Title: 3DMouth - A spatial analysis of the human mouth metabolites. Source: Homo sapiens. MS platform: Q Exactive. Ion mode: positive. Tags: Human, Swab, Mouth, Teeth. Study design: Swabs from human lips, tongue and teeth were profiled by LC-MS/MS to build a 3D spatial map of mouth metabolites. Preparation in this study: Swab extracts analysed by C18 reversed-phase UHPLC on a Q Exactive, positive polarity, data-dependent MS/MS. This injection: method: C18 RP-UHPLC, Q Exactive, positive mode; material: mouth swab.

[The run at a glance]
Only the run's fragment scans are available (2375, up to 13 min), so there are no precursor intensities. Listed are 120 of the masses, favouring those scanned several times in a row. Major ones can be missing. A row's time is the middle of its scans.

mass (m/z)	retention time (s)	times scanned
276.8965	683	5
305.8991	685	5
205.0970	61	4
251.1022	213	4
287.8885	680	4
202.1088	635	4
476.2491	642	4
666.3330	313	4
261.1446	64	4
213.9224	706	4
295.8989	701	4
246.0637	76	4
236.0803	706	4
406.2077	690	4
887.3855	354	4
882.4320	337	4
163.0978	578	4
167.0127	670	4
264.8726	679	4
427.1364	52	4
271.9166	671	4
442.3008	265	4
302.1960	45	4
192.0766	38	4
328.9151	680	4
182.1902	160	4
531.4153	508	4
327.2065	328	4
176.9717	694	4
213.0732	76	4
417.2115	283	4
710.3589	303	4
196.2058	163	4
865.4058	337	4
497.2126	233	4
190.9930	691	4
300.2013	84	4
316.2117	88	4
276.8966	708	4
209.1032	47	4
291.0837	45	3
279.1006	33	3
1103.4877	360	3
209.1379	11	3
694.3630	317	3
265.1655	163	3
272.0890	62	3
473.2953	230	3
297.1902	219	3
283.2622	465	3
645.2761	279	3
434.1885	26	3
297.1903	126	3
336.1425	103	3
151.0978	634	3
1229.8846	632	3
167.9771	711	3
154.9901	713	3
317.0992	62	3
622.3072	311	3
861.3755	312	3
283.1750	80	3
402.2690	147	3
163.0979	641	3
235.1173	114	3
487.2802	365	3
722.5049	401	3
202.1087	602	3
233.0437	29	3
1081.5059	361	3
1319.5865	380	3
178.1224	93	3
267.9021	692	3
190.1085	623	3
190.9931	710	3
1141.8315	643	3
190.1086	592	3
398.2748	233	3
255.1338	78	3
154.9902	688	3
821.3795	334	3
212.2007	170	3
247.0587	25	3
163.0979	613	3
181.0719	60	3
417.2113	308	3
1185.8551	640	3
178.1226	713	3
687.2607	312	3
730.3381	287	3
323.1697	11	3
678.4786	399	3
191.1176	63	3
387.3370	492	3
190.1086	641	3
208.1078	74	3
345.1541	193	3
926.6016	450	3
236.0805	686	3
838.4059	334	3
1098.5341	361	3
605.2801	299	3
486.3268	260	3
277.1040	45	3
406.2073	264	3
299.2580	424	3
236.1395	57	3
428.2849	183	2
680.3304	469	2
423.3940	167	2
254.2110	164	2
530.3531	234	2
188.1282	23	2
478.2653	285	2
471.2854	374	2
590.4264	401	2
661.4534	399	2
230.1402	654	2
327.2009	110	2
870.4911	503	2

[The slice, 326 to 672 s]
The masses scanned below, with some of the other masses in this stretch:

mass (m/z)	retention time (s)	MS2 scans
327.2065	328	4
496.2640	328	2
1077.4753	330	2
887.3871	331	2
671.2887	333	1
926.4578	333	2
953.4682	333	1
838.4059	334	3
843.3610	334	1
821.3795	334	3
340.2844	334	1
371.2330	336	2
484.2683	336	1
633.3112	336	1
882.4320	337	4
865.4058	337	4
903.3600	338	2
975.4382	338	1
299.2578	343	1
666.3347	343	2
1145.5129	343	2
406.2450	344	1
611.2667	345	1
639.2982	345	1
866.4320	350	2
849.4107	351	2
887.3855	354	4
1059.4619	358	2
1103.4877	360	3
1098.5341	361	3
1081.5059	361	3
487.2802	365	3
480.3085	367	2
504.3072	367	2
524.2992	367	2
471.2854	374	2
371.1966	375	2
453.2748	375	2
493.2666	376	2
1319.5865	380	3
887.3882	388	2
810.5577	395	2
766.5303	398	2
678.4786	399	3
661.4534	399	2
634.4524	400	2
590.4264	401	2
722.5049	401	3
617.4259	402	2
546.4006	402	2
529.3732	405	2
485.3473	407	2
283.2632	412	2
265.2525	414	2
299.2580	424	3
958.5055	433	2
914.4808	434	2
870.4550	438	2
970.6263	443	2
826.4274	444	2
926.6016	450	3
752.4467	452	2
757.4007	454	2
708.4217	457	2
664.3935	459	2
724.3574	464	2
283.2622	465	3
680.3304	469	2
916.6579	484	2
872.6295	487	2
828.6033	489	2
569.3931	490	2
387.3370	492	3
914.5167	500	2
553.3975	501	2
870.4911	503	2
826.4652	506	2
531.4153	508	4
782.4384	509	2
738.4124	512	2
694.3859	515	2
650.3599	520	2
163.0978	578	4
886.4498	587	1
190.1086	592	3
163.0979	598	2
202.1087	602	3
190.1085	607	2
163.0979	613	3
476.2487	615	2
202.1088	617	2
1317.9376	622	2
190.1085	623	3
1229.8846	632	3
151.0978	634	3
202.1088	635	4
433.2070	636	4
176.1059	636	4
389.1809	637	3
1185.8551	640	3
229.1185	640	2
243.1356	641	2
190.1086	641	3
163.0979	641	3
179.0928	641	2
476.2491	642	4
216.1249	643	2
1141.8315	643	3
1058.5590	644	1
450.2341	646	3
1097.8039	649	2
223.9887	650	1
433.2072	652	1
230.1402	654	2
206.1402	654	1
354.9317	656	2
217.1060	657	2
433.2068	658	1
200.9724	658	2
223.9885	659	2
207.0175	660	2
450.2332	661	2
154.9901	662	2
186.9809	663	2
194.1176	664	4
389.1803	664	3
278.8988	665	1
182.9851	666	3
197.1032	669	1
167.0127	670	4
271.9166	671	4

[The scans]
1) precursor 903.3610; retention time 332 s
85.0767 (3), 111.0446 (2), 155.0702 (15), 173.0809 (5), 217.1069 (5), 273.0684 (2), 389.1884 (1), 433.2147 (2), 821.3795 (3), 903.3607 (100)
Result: Likely formula C40H64O20 ([M+K]+, ion C40H64KO20+). Another ion of the same compound would help confirm this.
Peaks:
  903.3607 C40H64KO20+ (precursor)
  821.3795 C38H61O19+ (C2H3KO lost)
  433.2147 C26H34KO3+
  389.1884 C24H30KO2+
  273.0684 C17H14KO+
  217.1069 C10H17O5+
  173.0809 C8H13O4+
  111.0446 C6H7O2+

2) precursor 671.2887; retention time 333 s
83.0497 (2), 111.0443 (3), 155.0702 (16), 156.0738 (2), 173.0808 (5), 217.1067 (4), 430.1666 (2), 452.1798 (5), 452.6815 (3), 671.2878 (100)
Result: Likely formula C30H48O15 ([M+Na]+, ion C30H48NaO15+). Another ion of the same compound would help confirm this.
Peaks:
  671.2878 C30H48NaO15+ (precursor)
  217.1067 C10H17O5+
  173.0808 C8H13O4+
  111.0443 C6H7O2+
  83.0497 C5H7O+

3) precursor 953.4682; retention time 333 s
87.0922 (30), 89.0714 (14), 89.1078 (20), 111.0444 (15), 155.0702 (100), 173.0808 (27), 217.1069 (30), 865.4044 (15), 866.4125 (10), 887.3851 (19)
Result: Low-mass fragments fit 111.0444 C6H7O2+, 89.1078 C4H13N2+, 89.0714 C3H9N2O+, 87.0922 C4H11N2+.

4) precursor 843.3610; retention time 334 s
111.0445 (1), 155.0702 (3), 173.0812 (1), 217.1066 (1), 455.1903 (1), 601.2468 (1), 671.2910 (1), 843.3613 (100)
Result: Likely formula C38H60O19 ([M+Na]+, ion C38H60NaO19+). Another ion of the same compound would help confirm this.
Peaks:
  843.3613 C38H60NaO19+ (precursor)
  601.2468 C26H42NaO14+
  217.1066 C10H17O5+
  173.0812 C8H13O4+
  111.0445 C6H7O2+

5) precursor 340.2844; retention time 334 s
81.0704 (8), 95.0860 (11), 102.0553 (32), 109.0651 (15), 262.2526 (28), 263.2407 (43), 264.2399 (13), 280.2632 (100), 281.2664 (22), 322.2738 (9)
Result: Ion formula C20H38NO3+; adduct and structure open.
Peaks:
  322.2738 C20H36NO2+ (H2O lost)
  280.2632 C18H34NO+ (C2H4O2 lost)
  262.2526 C18H32N+ (C2H6O3 lost)
  109.0651 C7H9O+
  102.0553 C4H8NO2+
  95.0860 C7H11+
  81.0704 C6H9+
Candidates for C20H37NO3 [M+H]+, with the chance of each:
  N-[(E,2S)-1-hydroxy-3-oxooctadec-4-en-2-yl]acetamide, CCCCCCCCCCCCCC=CC(=O)C(CO)NC(C)=O, p=0.19
  none of these, p=0.81

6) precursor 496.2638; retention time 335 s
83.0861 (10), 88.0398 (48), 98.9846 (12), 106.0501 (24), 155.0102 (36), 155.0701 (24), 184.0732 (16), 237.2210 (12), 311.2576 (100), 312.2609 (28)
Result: Likely formula C22H42NO9P ([M+H]+, ion C22H43NO9P+). Class: Glycerophospholipids.
Peaks:
  311.2576 C19H35O3+ (C3H8NO6P lost)
  237.2210 C16H29O+
  184.0732 C5H15NO4P+
  155.0102 C3H8O5P+
  106.0501 C3H8NO3+
  98.9846 H4O4P+
  88.0398 C3H6NO2+
  83.0861 C6H11+

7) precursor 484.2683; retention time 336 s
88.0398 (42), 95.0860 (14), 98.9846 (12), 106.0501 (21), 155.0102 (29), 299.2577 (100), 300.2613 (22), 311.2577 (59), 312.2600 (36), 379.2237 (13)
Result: Tentatively the lipid LPS 15:0 (C21H42NO9P, [M+H]+).
Peaks:
  379.2237 C18H36O6P+ (C3H7NO3 lost)
  311.2577 C19H35O3+ (C2H8NO6P lost)
  299.2577 C18H35O3+ (C3H8NO6P lost)
  155.0102 C3H8O5P+
  106.0501 C3H8NO3+
  98.9846 H4O4P+
  95.0860 C7H11+
  88.0398 C3H6NO2+

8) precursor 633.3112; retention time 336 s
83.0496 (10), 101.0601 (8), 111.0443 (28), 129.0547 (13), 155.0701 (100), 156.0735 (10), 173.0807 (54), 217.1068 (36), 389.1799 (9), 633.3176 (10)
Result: Best ion formula, uncertain: C30H49O14+.
Peaks:
  633.3176 C30H49O14+ (precursor)
  389.1799 C18H29O9+
  217.1068 C10H17O5+
  173.0807 C8H13O4+
  129.0547 C6H9O3+
  111.0443 C6H7O2+
  101.0601 C5H9O2+
  83.0496 C5H7O+

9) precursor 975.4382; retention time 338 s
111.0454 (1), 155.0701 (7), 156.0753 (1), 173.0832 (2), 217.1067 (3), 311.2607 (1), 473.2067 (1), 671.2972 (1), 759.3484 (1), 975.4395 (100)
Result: Best ion formula, uncertain: C44H72NaO22+. Another ion of the same compound would help confirm this.
Peaks:
  975.4395 C44H72NaO22+ (precursor)
  671.2972 C25H51O20+
  217.1067 C10H17O5+

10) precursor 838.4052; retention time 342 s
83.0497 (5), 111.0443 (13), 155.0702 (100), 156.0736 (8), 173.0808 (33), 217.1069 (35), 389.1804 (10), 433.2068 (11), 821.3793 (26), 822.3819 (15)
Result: Elutes with scan 4, and together they fit one molecule, C38H60O19, as [M+Na]+ there and [M+NH4]+ here. So this ion is probably C38H64NO19+.
Peaks:
  821.3793 C38H61O19+ (NH3 lost)
  433.2068 C20H33O10+
  389.1804 C18H29O9+
  217.1069 C10H17O5+
  173.0808 C8H13O4+
  111.0443 C6H7O2+
  83.0497 C5H7O+

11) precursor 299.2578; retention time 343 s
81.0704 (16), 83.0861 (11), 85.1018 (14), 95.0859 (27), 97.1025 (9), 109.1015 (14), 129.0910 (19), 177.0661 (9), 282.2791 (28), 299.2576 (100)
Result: Ion formula C18H35O3+; adduct and structure open.
Peaks:
  299.2576 C18H35O3+ (precursor)
  129.0910 C7H13O2+ (C11H22O lost)
  109.1015 C8H13+ (C10H22O3 lost)
  95.0859 C7H11+
  85.1018 C6H13+
  83.0861 C6H11+
  81.0704 C6H9+
Candidates for C18H34O3 [M+H]+, with the chance of each:
  methyl 2-tetradecyloxirane-2-carboxylate, CCCCCCCCCCCCCCC1(C(=O)OC)CO1, p=0.10
  12-Oxooctadecanoic acid, CCCCCCC(=O)CCCCCCCCCCC(=O)O, p=0.04
  none of these, p=0.86

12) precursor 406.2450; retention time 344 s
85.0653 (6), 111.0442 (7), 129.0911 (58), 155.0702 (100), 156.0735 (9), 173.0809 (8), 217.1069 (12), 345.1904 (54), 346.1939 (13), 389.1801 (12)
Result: Low-mass fragments fit 85.0653 C5H9O+. Candidate ion formulas, none certain: C19H36NO8+ 0.19.

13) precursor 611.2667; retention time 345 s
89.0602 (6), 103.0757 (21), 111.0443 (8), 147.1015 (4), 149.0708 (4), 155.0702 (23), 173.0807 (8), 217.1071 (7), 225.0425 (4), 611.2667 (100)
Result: Low-mass fragments fit 111.0443 C6H7O2+, 103.0757 C5H11O2+, 89.0602 C4H9O2+. Often a marker: 89.0602 (polyethylene glycol unit); isomers are possible.

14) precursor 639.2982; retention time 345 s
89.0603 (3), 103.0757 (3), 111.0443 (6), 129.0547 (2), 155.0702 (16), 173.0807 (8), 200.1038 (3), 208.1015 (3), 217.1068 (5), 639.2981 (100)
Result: Low-mass fragments fit 103.0757 C5H11O2+, 89.0603 C4H9O2+. Often a marker: 89.0603 (polyethylene glycol unit); isomers are possible.

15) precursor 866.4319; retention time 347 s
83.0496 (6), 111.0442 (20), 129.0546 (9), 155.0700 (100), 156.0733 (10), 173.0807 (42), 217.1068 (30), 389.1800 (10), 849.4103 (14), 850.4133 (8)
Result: Losses from the precursor: NH3 to 849.4103. Low-mass fragments fit 83.0496 C5H7O+.

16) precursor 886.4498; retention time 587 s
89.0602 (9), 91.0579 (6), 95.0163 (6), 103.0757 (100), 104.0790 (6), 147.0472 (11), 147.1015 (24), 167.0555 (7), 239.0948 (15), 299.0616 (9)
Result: Low-mass fragments fit 103.0757 C5H11O2+, 89.0602 C4H9O2+.

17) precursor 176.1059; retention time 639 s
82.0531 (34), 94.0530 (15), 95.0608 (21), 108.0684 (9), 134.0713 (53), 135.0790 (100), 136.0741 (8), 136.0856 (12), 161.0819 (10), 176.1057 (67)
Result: Low-mass fragments fit 134.0713 C7H8N3+.

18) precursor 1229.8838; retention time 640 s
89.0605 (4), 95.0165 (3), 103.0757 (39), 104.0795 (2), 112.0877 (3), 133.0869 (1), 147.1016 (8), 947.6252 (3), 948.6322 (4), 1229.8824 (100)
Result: Low-mass fragments fit 103.0757 C5H11O2+, 89.0605 C4H9O2+.

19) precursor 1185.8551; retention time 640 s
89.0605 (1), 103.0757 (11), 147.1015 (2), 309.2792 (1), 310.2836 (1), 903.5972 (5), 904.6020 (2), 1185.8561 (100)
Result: Low-mass fragments fit 103.0757 C5H11O2+, 89.0605 C4H9O2+.

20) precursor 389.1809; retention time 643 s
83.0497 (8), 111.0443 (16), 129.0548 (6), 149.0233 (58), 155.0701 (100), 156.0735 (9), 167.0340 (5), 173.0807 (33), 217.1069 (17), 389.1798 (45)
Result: Tentatively 1,4,7,14,17-pentaoxacyclotricosane-8,13,18,23-tetrone, O=C1CCCCC(=O)OCCOC(=O)CCCCC(=O)OCCOCCO1 (C18H28O9, [M+H]+).
Peaks:
  389.1798 C18H29O9+ (precursor)
  217.1069 C10H17O5+ (C8H12O4 lost)
  173.0807 C8H13O4+
  167.0340 C8H7O4+
  149.0233 C8H5O3+
  129.0548 C6H9O3+
  111.0443 C6H7O2+
  83.0497 C5H7O+
Candidates for C18H28O9 [M+H]+, with the chance of each:
  1,4,7,14,17-pentaoxacyclotricosane-8,13,18,23-tetrone, O=C1CCCCC(=O)OCCOC(=O)CCCCC(=O)OCCOCCO1, p=0.65
  none of these, p=0.35

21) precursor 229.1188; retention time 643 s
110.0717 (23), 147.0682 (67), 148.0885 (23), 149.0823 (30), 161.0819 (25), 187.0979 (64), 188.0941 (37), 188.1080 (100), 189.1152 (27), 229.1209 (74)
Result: Best ion formula, uncertain: C11H13N6+.
Peaks:
  229.1209 C11H13N6+ (precursor)
  188.0941 C9H10N5+ (C2H3N lost)
  187.0979 C10H11N4+ (CH2N2 lost)
  161.0819 C8H9N4+ (C3H4N2 lost)
  149.0823 C7H9N4+ (C4H4N2 lost)
  110.0717 C5H8N3+ (C6H5N3 lost)

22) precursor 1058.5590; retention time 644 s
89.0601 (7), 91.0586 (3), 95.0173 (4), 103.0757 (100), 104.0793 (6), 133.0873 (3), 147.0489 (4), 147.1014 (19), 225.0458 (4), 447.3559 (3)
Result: Low-mass fragments fit 103.0757 C5H11O2+, 89.0601 C4H9O2+.

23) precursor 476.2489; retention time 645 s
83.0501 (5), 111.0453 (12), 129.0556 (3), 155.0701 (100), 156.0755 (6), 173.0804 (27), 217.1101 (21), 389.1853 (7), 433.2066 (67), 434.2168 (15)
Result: Candidate ion formulas, none certain: C22H38NO10+ 0.71. Top candidate: [M+NH4]+ of C22H34O10. Assuming C22H38NO10+: assigned product ions: 433.2066 C20H33O10+, 173.0804 C8H13O4+, 83.0501 C5H7O+.

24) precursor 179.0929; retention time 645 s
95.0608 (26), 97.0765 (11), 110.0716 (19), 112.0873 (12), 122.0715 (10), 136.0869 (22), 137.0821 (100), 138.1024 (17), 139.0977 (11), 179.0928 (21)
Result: Likely formula C8H10N4O ([M+H]+, ion C8H11N4O+).
Peaks:
  179.0928 C8H11N4O+ (precursor)
  137.0821 C6H9N4+ (C2H2O lost)
  136.0869 C7H10N3+ (HNCO lost)
  122.0715 C6H8N3+ (C2H3NO lost)
  112.0873 C5H10N3+ (C3HNO lost)
  110.0716 C5H8N3+ (C3H3NO lost)
  97.0765 C5H9N2+ (C3H2N2O lost)
  95.0608 C5H7N2+ (C3H4N2O lost)

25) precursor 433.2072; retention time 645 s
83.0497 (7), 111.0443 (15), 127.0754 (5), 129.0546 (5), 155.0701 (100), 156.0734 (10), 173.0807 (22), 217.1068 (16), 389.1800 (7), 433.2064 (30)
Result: Tentatively 1,4,7,14,17,20-hexaoxacyclohexacosane-8,13,21,26-tetrone, O=C1CCCCC(=O)OCCOCCOC(=O)CCCCC(=O)OCCOCCO1 (C20H32O10, [M+H]+). Class: Carboxylic acids and derivatives.
Peaks:
  433.2064 C20H33O10+ (precursor)
  389.1800 C18H29O9+ (C2H4O lost)
  217.1068 C10H17O5+
  173.0807 C8H13O4+
  129.0546 C6H9O3+
  127.0754 C7H11O2+
  111.0443 C6H7O2+
  83.0497 C5H7O+
Candidates for C20H32O10 [M+H]+, with the chance of each:
  1,4,7,14,17,20-hexaoxacyclohexacosane-8,13,21,26-tetrone, O=C1CCCCC(=O)OCCOCCOC(=O)CCCCC(=O)OCCOCCO1, p=0.67
  none of these, p=0.33

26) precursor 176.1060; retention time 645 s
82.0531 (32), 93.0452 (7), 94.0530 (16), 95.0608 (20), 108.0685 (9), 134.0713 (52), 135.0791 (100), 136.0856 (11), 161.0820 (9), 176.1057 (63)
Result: Low-mass fragments fit 134.0713 C7H8N3+.

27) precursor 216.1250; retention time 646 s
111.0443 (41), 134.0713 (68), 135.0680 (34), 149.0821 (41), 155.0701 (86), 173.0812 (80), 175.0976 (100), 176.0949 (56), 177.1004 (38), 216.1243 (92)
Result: Best ion formula, uncertain: C11H14N5+. Another ion of the same compound would help confirm this.
Peaks:
  216.1243 C11H14N5+ (precursor)
  177.1004 C8H11N5+•
  175.0976 C9H11N4+ (C2H3N lost)
  149.0821 C7H9N4+ (C4H5N lost)
  134.0713 C7H8N3+ (C4H6N2 lost)

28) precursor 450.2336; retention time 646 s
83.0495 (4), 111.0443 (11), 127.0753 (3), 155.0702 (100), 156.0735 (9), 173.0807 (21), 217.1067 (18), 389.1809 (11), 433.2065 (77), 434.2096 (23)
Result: Likely 1,4,7,14,17,20-hexaoxacyclohexacosane-8,13,21,26-tetrone, O=C1CCCCC(=O)OCCOCCOC(=O)CCCCC(=O)OCCOCCO1 (C20H32O10, [M+NH4]+). Class: Carboxylic acids and derivatives.
Peaks:
  433.2065 C20H33O10+ (NH3 lost)
  389.1809 C18H29O9+ (C2H7NO lost)
  217.1067 C10H17O5+
  173.0807 C8H13O4+
  111.0443 C6H7O2+
  83.0495 C5H7O+
Candidates for C20H32O10 [M+NH4]+, with the chance of each:
  1,4,7,14,17,20-hexaoxacyclohexacosane-8,13,21,26-tetrone, O=C1CCCCC(=O)OCCOCCOC(=O)CCCCC(=O)OCCOCCO1, p=0.74
  none of these, p=0.26

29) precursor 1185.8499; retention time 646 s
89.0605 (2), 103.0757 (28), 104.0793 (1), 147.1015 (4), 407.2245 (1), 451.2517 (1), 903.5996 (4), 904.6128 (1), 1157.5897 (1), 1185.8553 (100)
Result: Low-mass fragments fit 103.0757 C5H11O2+, 89.0605 C4H9O2+.

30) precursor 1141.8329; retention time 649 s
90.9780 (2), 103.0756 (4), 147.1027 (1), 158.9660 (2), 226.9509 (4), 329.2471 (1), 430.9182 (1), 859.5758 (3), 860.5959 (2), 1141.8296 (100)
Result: Low-mass fragments fit 147.1027 C7H15O3+, 103.0756 C5H11O2+.

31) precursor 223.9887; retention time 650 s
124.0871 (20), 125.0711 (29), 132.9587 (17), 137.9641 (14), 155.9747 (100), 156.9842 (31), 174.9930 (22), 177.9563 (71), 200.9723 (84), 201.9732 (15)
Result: Likely inorganic or metal-containing ion.

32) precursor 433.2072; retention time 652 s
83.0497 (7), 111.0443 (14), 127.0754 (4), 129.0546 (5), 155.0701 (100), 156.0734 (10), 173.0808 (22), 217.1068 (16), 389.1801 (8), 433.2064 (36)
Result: Tentatively 1,4,7,14,17,20-hexaoxacyclohexacosane-8,13,21,26-tetrone, O=C1CCCCC(=O)OCCOCCOC(=O)CCCCC(=O)OCCOCCO1 (C20H32O10, [M+H]+). Class: Carboxylic acids and derivatives.
Peaks:
  433.2064 C20H33O10+ (precursor)
  389.1801 C18H29O9+ (C2H4O lost)
  217.1068 C10H17O5+
  173.0808 C8H13O4+
  129.0546 C6H9O3+
  127.0754 C7H11O2+
  111.0443 C6H7O2+
  83.0497 C5H7O+
Candidates for C20H32O10 [M+H]+, with the chance of each:
  1,4,7,14,17,20-hexaoxacyclohexacosane-8,13,21,26-tetrone, O=C1CCCCC(=O)OCCOCCOC(=O)CCCCC(=O)OCCOCCO1, p=0.67
  none of these, p=0.33

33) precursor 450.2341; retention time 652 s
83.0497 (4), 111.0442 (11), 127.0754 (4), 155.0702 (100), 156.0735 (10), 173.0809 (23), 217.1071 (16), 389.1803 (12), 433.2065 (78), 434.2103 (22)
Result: Likely 1,4,7,14,17,20-hexaoxacyclohexacosane-8,13,21,26-tetrone, O=C1CCCCC(=O)OCCOCCOC(=O)CCCCC(=O)OCCOCCO1 (C20H32O10, [M+NH4]+). Class: Carboxylic acids and derivatives.
Peaks:
  433.2065 C20H33O10+ (NH3 lost)
  389.1803 C18H29O9+ (C2H7NO lost)
  217.1071 C10H17O5+
  173.0809 C8H13O4+
  111.0442 C6H7O2+
  83.0497 C5H7O+
Candidates for C20H32O10 [M+NH4]+, with the chance of each:
  1,4,7,14,17,20-hexaoxacyclohexacosane-8,13,21,26-tetrone, O=C1CCCCC(=O)OCCOCCOC(=O)CCCCC(=O)OCCOCCO1, p=0.74
  none of these, p=0.26

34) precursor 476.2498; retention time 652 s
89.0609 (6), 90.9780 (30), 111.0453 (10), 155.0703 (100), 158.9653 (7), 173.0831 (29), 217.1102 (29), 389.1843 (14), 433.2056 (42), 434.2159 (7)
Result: Best ion formula, uncertain: C22H38NO10+. Another ion of the same compound would help confirm this.
Peaks:
  433.2056 C20H33O10+ (C2H5N lost)
  389.1843 C21H27NO6+•
  217.1102 C13H15NO2+•
  173.0831 C11H11NO+•

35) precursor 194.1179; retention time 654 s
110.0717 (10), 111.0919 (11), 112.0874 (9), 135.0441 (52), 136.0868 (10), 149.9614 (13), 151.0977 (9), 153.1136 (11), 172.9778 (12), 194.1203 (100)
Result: Losses from the precursor: C3H9N to 135.0441. Low-mass fragments fit 153.1136 C7H13N4+, 136.0868 C7H10N3+.

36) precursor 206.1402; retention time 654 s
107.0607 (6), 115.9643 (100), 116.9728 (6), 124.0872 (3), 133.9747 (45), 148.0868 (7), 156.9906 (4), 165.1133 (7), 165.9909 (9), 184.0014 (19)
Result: Ion formula C10H16N5+; adduct and structure open. A better scan would help confirm this. Some main peaks are unassigned, so the spectrum may be mixed.

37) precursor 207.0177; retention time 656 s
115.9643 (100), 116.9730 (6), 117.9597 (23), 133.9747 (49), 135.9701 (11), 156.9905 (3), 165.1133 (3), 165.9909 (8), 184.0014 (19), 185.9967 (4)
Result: Likely inorganic or metal-containing ion.

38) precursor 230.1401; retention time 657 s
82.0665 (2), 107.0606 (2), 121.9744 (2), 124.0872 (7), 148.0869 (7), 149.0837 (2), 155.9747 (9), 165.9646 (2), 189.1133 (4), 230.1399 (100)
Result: Best ion formula, uncertain: C12H16N5+.

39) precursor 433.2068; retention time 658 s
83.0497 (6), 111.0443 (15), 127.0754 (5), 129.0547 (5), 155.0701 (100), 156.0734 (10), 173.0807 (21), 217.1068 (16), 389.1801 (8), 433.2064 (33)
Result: Tentatively 1,4,7,14,17,20-hexaoxacyclohexacosane-8,13,21,26-tetrone, O=C1CCCCC(=O)OCCOCCOC(=O)CCCCC(=O)OCCOCCO1 (C20H32O10, [M+H]+).
Peaks:
  433.2064 C20H33O10+ (precursor)
  389.1801 C18H29O9+ (C2H4O lost)
  217.1068 C10H17O5+
  173.0807 C8H13O4+
  129.0547 C6H9O3+
  127.0754 C7H11O2+
  111.0443 C6H7O2+
  83.0497 C5H7O+
Candidates for C20H32O10 [M+H]+, with the chance of each:
  1,4,7,14,17,20-hexaoxacyclohexacosane-8,13,21,26-tetrone, O=C1CCCCC(=O)OCCOCCOC(=O)CCCCC(=O)OCCOCCO1, p=0.67
  none of these, p=0.33

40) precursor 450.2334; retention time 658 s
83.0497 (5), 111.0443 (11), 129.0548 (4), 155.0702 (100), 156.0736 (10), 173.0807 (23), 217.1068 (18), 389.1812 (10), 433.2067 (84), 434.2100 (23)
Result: Likely 1,4,7,14,17,20-hexaoxacyclohexacosane-8,13,21,26-tetrone, O=C1CCCCC(=O)OCCOCCOC(=O)CCCCC(=O)OCCOCCO1 (C20H32O10, [M+NH4]+). Class: Carboxylic acids and derivatives.
Peaks:
  433.2067 C20H33O10+ (NH3 lost)
  389.1812 C18H29O9+ (C2H7NO lost)
  217.1068 C10H17O5+
  173.0807 C8H13O4+
  111.0443 C6H7O2+
  83.0497 C5H7O+
Candidates for C20H32O10 [M+NH4]+, with the chance of each:
  1,4,7,14,17,20-hexaoxacyclohexacosane-8,13,21,26-tetrone, O=C1CCCCC(=O)OCCOCCOC(=O)CCCCC(=O)OCCOCCO1, p=0.74
  none of these, p=0.26

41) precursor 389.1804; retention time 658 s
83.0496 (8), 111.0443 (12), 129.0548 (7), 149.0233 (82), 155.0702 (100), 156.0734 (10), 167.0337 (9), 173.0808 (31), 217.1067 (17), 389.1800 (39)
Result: Tentatively 1,4,7,14,17-pentaoxacyclotricosane-8,13,18,23-tetrone, O=C1CCCCC(=O)OCCOC(=O)CCCCC(=O)OCCOCCO1 (C18H28O9, [M+H]+).
Peaks:
  389.1800 C18H29O9+ (precursor)
  217.1067 C10H17O5+ (C8H12O4 lost)
  173.0808 C8H13O4+
  167.0337 C8H7O4+
  149.0233 C8H5O3+
  129.0548 C6H9O3+
  111.0443 C6H7O2+
  83.0496 C5H7O+
Candidates for C18H28O9 [M+H]+, with the chance of each:
  1,4,7,14,17-pentaoxacyclotricosane-8,13,18,23-tetrone, O=C1CCCCC(=O)OCCOC(=O)CCCCC(=O)OCCOCCO1, p=0.65
  none of these, p=0.35

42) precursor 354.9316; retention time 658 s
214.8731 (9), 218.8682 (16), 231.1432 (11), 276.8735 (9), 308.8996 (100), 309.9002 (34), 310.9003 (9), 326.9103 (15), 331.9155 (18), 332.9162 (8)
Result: Likely inorganic or metal-containing ion.

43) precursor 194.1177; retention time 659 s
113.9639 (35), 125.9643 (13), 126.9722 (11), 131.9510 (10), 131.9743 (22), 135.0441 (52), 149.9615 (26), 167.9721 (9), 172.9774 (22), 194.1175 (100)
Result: Ion formula C11H16NO2+; adduct and structure open. A better scan would help confirm this.

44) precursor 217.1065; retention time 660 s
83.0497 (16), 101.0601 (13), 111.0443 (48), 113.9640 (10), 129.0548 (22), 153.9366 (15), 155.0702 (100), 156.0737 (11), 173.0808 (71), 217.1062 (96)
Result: Tentatively Lactone G (AA-DEG), O=C1CCCCC(=O)OCCOCCO1 (C10H16O5, [M+H]+).
Peaks:
  217.1062 C10H17O5+ (precursor)
  173.0808 C8H13O4+ (C2H4O lost)
  129.0548 C6H9O3+ (C4H8O2 lost)
  111.0443 C6H7O2+ (C4H10O3 lost)
  101.0601 C5H9O2+ (C5H8O3 lost)
  83.0497 C5H7O+ (C5H10O4 lost)
Candidates for C10H16O5 [M+H]+, with the chance of each:
  Lactone G (AA-DEG), O=C1CCCCC(=O)OCCOCCO1, p=0.62
  none of these, p=0.38

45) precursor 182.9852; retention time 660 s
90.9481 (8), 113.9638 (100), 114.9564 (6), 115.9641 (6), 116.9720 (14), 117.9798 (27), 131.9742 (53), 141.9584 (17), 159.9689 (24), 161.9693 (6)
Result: Likely inorganic or metal-containing ion.

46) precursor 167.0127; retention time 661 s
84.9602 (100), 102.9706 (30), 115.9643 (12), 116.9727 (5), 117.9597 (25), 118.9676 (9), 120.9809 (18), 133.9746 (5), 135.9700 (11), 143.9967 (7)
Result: Likely inorganic or metal-containing ion.

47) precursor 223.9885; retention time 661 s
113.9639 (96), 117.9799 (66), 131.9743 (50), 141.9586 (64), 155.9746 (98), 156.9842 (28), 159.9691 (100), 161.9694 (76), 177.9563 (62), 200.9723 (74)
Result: Likely inorganic or metal-containing ion.

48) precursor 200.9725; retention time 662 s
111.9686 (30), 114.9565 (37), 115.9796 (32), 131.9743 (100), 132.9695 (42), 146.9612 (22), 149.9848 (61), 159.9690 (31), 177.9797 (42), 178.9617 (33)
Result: Likely inorganic or metal-containing ion.

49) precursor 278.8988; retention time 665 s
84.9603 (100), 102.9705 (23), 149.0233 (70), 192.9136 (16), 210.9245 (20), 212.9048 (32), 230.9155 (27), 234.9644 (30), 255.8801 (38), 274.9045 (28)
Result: Likely inorganic or metal-containing ion.

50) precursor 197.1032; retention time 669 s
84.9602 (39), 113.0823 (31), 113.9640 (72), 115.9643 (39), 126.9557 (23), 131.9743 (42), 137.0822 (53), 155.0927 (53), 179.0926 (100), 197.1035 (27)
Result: Likely formula C8H12N4O2 ([M+H]+, ion C8H13N4O2+). Some main peaks are unassigned, so the spectrum may be mixed.

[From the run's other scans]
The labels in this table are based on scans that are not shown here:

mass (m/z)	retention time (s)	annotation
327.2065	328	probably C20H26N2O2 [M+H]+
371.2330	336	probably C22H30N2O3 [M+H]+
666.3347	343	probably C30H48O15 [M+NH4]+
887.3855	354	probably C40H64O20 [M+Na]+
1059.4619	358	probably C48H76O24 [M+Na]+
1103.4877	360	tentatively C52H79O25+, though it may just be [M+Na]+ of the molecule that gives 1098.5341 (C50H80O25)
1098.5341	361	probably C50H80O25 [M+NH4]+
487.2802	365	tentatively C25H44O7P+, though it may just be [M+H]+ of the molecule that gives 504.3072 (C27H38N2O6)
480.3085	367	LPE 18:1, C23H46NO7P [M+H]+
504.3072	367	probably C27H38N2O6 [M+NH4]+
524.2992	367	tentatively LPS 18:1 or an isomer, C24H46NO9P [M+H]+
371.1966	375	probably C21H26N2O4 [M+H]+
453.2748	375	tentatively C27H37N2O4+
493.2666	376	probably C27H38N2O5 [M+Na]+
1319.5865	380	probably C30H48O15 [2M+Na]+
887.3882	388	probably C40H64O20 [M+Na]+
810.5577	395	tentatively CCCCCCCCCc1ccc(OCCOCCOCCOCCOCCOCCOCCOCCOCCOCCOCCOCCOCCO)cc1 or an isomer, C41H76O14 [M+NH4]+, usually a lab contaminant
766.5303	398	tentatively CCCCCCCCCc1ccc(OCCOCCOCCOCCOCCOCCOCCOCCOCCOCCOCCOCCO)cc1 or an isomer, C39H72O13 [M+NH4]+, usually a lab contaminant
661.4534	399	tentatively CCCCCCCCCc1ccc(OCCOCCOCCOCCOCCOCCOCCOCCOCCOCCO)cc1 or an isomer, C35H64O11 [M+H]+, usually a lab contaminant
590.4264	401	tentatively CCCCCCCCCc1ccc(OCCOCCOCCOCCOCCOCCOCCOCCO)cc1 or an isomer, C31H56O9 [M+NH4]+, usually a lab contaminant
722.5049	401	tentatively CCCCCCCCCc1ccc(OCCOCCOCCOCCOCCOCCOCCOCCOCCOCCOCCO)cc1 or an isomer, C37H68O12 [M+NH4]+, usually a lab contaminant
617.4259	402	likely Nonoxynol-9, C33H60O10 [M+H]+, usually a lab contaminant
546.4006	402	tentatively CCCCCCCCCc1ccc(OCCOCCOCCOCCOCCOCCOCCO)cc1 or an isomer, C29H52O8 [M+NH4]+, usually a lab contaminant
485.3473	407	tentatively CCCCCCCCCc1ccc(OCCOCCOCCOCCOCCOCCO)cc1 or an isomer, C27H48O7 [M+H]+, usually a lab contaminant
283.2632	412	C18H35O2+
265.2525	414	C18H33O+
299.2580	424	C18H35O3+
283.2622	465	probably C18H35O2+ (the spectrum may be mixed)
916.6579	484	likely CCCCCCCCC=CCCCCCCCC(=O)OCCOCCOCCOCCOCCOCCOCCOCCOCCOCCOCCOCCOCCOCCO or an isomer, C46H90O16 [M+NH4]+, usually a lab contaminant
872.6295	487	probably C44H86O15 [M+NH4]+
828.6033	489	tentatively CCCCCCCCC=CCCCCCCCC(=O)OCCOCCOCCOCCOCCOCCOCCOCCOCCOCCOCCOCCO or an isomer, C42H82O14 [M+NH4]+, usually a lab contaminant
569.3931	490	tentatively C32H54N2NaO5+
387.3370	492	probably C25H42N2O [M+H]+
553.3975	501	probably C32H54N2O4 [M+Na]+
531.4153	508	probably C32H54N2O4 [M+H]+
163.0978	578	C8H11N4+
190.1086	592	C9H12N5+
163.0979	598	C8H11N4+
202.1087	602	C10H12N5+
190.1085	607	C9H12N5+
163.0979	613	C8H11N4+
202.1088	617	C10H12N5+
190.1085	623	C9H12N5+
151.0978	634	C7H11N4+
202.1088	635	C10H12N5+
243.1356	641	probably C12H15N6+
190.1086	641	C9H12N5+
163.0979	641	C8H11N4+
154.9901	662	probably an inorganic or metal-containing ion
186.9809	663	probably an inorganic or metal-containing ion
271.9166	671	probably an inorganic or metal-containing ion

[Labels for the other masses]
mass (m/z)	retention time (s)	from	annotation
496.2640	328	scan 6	probably C22H42NO9P [M+H]+
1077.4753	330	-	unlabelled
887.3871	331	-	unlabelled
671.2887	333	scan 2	probably C30H48O15 [M+Na]+
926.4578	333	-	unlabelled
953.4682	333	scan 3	unlabelled
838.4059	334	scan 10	probably C38H60O19 [M+NH4]+
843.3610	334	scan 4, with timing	probably [M+Na]+ of the molecule that gives 838.4059 (C38H60O19)
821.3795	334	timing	probably [M+H]+ of the molecule that gives 838.4059 (C38H60O19)
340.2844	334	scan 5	C20H38NO3+
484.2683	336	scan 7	tentatively LPS 15:0, C21H42NO9P [M+H]+
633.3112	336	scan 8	tentatively C30H49O14+
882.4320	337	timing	probably [M+NH4]+ of the molecule that gives 903.3600 (C40H64O20)
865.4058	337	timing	probably [M+H]+ of the molecule that gives 903.3600 (C40H64O20)
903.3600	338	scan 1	probably C40H64O20 [M+K]+
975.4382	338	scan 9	tentatively C44H72NaO22+
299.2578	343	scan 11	C18H35O3+
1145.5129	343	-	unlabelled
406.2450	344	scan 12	unlabelled
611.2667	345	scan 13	unlabelled
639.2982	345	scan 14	unlabelled
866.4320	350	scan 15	unlabelled
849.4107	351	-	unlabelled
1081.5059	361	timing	probably [M+H]+ of the molecule that gives 1098.5341 (C50H80O25)
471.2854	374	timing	probably [M+H]+ of the molecule that gives 493.2666 (C27H38N2O5)
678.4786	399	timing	probably [M+NH4]+ of the molecule that gives 661.4534 (C35H64O11), usually a lab contaminant
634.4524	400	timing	probably [M+NH4]+ of the molecule that gives 617.4259 (likely Nonoxynol-9), usually a lab contaminant
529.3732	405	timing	probably [M+H]+ of the molecule that gives 546.4006 (tentatively CCCCCCCCCc1ccc(OCCOCCOCCOCCOCCOCCOCCO)cc1 or an isomer), usually a lab contaminant
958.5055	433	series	probably an ethoxylated polymer, one of a series with steps of C2H4O
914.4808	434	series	probably an ethoxylated polymer, one of a series with steps of C2H4O
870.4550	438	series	probably an ethoxylated polymer, one of a series with steps of C2H4O
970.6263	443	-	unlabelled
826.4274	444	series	probably an ethoxylated polymer, one of a series with steps of C2H4O
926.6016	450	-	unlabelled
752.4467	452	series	probably an ethoxylated polymer, one of a series with steps of C2H4O
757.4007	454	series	probably an ethoxylated polymer, one of a series with steps of C2H4O
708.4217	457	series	probably an ethoxylated polymer, one of a series with steps of C2H4O
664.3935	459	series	probably an ethoxylated polymer, one of a series with steps of C2H4O
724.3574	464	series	probably an ethoxylated polymer, one of a series with steps of C2H4O
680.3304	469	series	probably an ethoxylated polymer, one of a series with steps of C2H4O
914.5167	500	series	probably an ethoxylated polymer, one of a series with steps of C2H4O
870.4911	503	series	probably an ethoxylated polymer, one of a series with steps of C2H4O
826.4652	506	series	probably an ethoxylated polymer, one of a series with steps of C2H4O
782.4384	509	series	probably an ethoxylated polymer, one of a series with steps of C2H4O
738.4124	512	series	probably an ethoxylated polymer, one of a series with steps of C2H4O
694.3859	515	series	probably an ethoxylated polymer, one of a series with steps of C2H4O
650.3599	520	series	probably an ethoxylated polymer, one of a series with steps of C2H4O
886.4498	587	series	probably an ethoxylated polymer, one of a series with steps of C2H4O
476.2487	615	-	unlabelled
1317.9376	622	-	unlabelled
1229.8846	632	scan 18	unlabelled
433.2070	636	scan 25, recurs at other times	tentatively 1,4,7,14,17,20-hexaoxacyclohexacosane-8,13,21,26-tetrone, C20H32O10 [M+H]+, usually a lab contaminant (perhaps background, or a peak's tail)
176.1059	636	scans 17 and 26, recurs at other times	unlabelled (perhaps background, or a peak's tail)
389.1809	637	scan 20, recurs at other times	tentatively 1,4,7,14,17-pentaoxacyclotricosane-8,13,18,23-tetrone, C18H28O9 [M+H]+, usually a lab contaminant (perhaps background, or a peak's tail)
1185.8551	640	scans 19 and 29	unlabelled
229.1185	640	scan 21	tentatively C11H13N6+
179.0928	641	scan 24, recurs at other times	probably C8H10N4O [M+H]+ (perhaps background, or a peak's tail)
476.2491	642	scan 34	tentatively C22H38NO10+
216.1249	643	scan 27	tentatively C11H14N5+
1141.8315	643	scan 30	unlabelled
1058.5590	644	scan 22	unlabelled
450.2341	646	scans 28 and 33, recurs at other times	likely 1,4,7,14,17,20-hexaoxacyclohexacosane-8,13,21,26-tetrone, C20H32O10 [M+NH4]+, usually a lab contaminant (perhaps background, or a peak's tail)
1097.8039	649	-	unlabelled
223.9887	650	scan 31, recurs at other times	probably an inorganic or metal-containing ion (perhaps background, or a peak's tail)
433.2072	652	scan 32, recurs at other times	tentatively 1,4,7,14,17,20-hexaoxacyclohexacosane-8,13,21,26-tetrone, C20H32O10 [M+H]+, usually a lab contaminant (perhaps background, or a peak's tail)
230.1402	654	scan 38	tentatively C12H16N5+
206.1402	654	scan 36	probably C10H16N5+ (the spectrum may be mixed)
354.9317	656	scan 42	probably an inorganic or metal-containing ion
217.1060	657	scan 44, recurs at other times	tentatively Lactone G (AA-DEG), C10H16O5 [M+H]+, usually a lab contaminant (perhaps background, or a peak's tail)
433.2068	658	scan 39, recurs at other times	tentatively 1,4,7,14,17,20-hexaoxacyclohexacosane-8,13,21,26-tetrone, C20H32O10 [M+H]+, usually a lab contaminant (perhaps background, or a peak's tail)
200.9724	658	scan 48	probably an inorganic or metal-containing ion
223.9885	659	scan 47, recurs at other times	probably an inorganic or metal-containing ion (perhaps background, or a peak's tail)
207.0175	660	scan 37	probably an inorganic or metal-containing ion
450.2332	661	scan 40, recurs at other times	likely 1,4,7,14,17,20-hexaoxacyclohexacosane-8,13,21,26-tetrone, C20H32O10 [M+NH4]+, usually a lab contaminant (perhaps background, or a peak's tail)
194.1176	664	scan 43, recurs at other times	probably C11H16NO2+ (perhaps background, or a peak's tail)
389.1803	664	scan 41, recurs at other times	tentatively 1,4,7,14,17-pentaoxacyclotricosane-8,13,18,23-tetrone, C18H28O9 [M+H]+, usually a lab contaminant (perhaps background, or a peak's tail)
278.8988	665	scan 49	probably an inorganic or metal-containing ion
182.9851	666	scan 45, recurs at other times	probably an inorganic or metal-containing ion (perhaps background, or a peak's tail)
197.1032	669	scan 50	probably C8H12N4O2 [M+H]+ (the spectrum may be mixed)
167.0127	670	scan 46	probably an inorganic or metal-containing ion

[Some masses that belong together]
- At 334 s, 3 masses probably come from one molecule, C38H60O19: 838.4059 [M+NH4]+, 821.3795 [M+H]+ and 843.3610 [M+Na]+.
- At 338 s, 3 masses probably come from one molecule, C40H64O20: 903.3600 [M+K]+, 865.4058 [M+H]+ and 882.4320 [M+NH4]+.
- At 361 s, 2 masses probably come from one molecule, C50H80O25: 1098.5341 [M+NH4]+ and 1081.5059 [M+H]+.
- At 376 s, 2 masses probably come from one molecule, C27H38N2O5: 493.2666 [M+Na]+ and 471.2854 [M+H]+.
- At 399 s, 2 masses probably come from one molecule, tentatively CCCCCCCCCc1ccc(OCCOCCOCCOCCOCCOCCOCCOCCOCCOCCO)cc1 or an isomer (C35H64O11), usually a lab contaminant: 661.4534 [M+H]+ and 678.4786 [M+NH4]+.
- At 402 s, 2 masses probably come from one molecule, likely Nonoxynol-9 (C33H60O10), usually a lab contaminant: 617.4259 [M+H]+ and 634.4524 [M+NH4]+.
- At 402 s, 2 masses probably come from one molecule, tentatively CCCCCCCCCc1ccc(OCCOCCOCCOCCOCCOCCOCCO)cc1 or an isomer (C29H52O8), usually a lab contaminant: 546.4006 [M+NH4]+ and 529.3732 [M+H]+.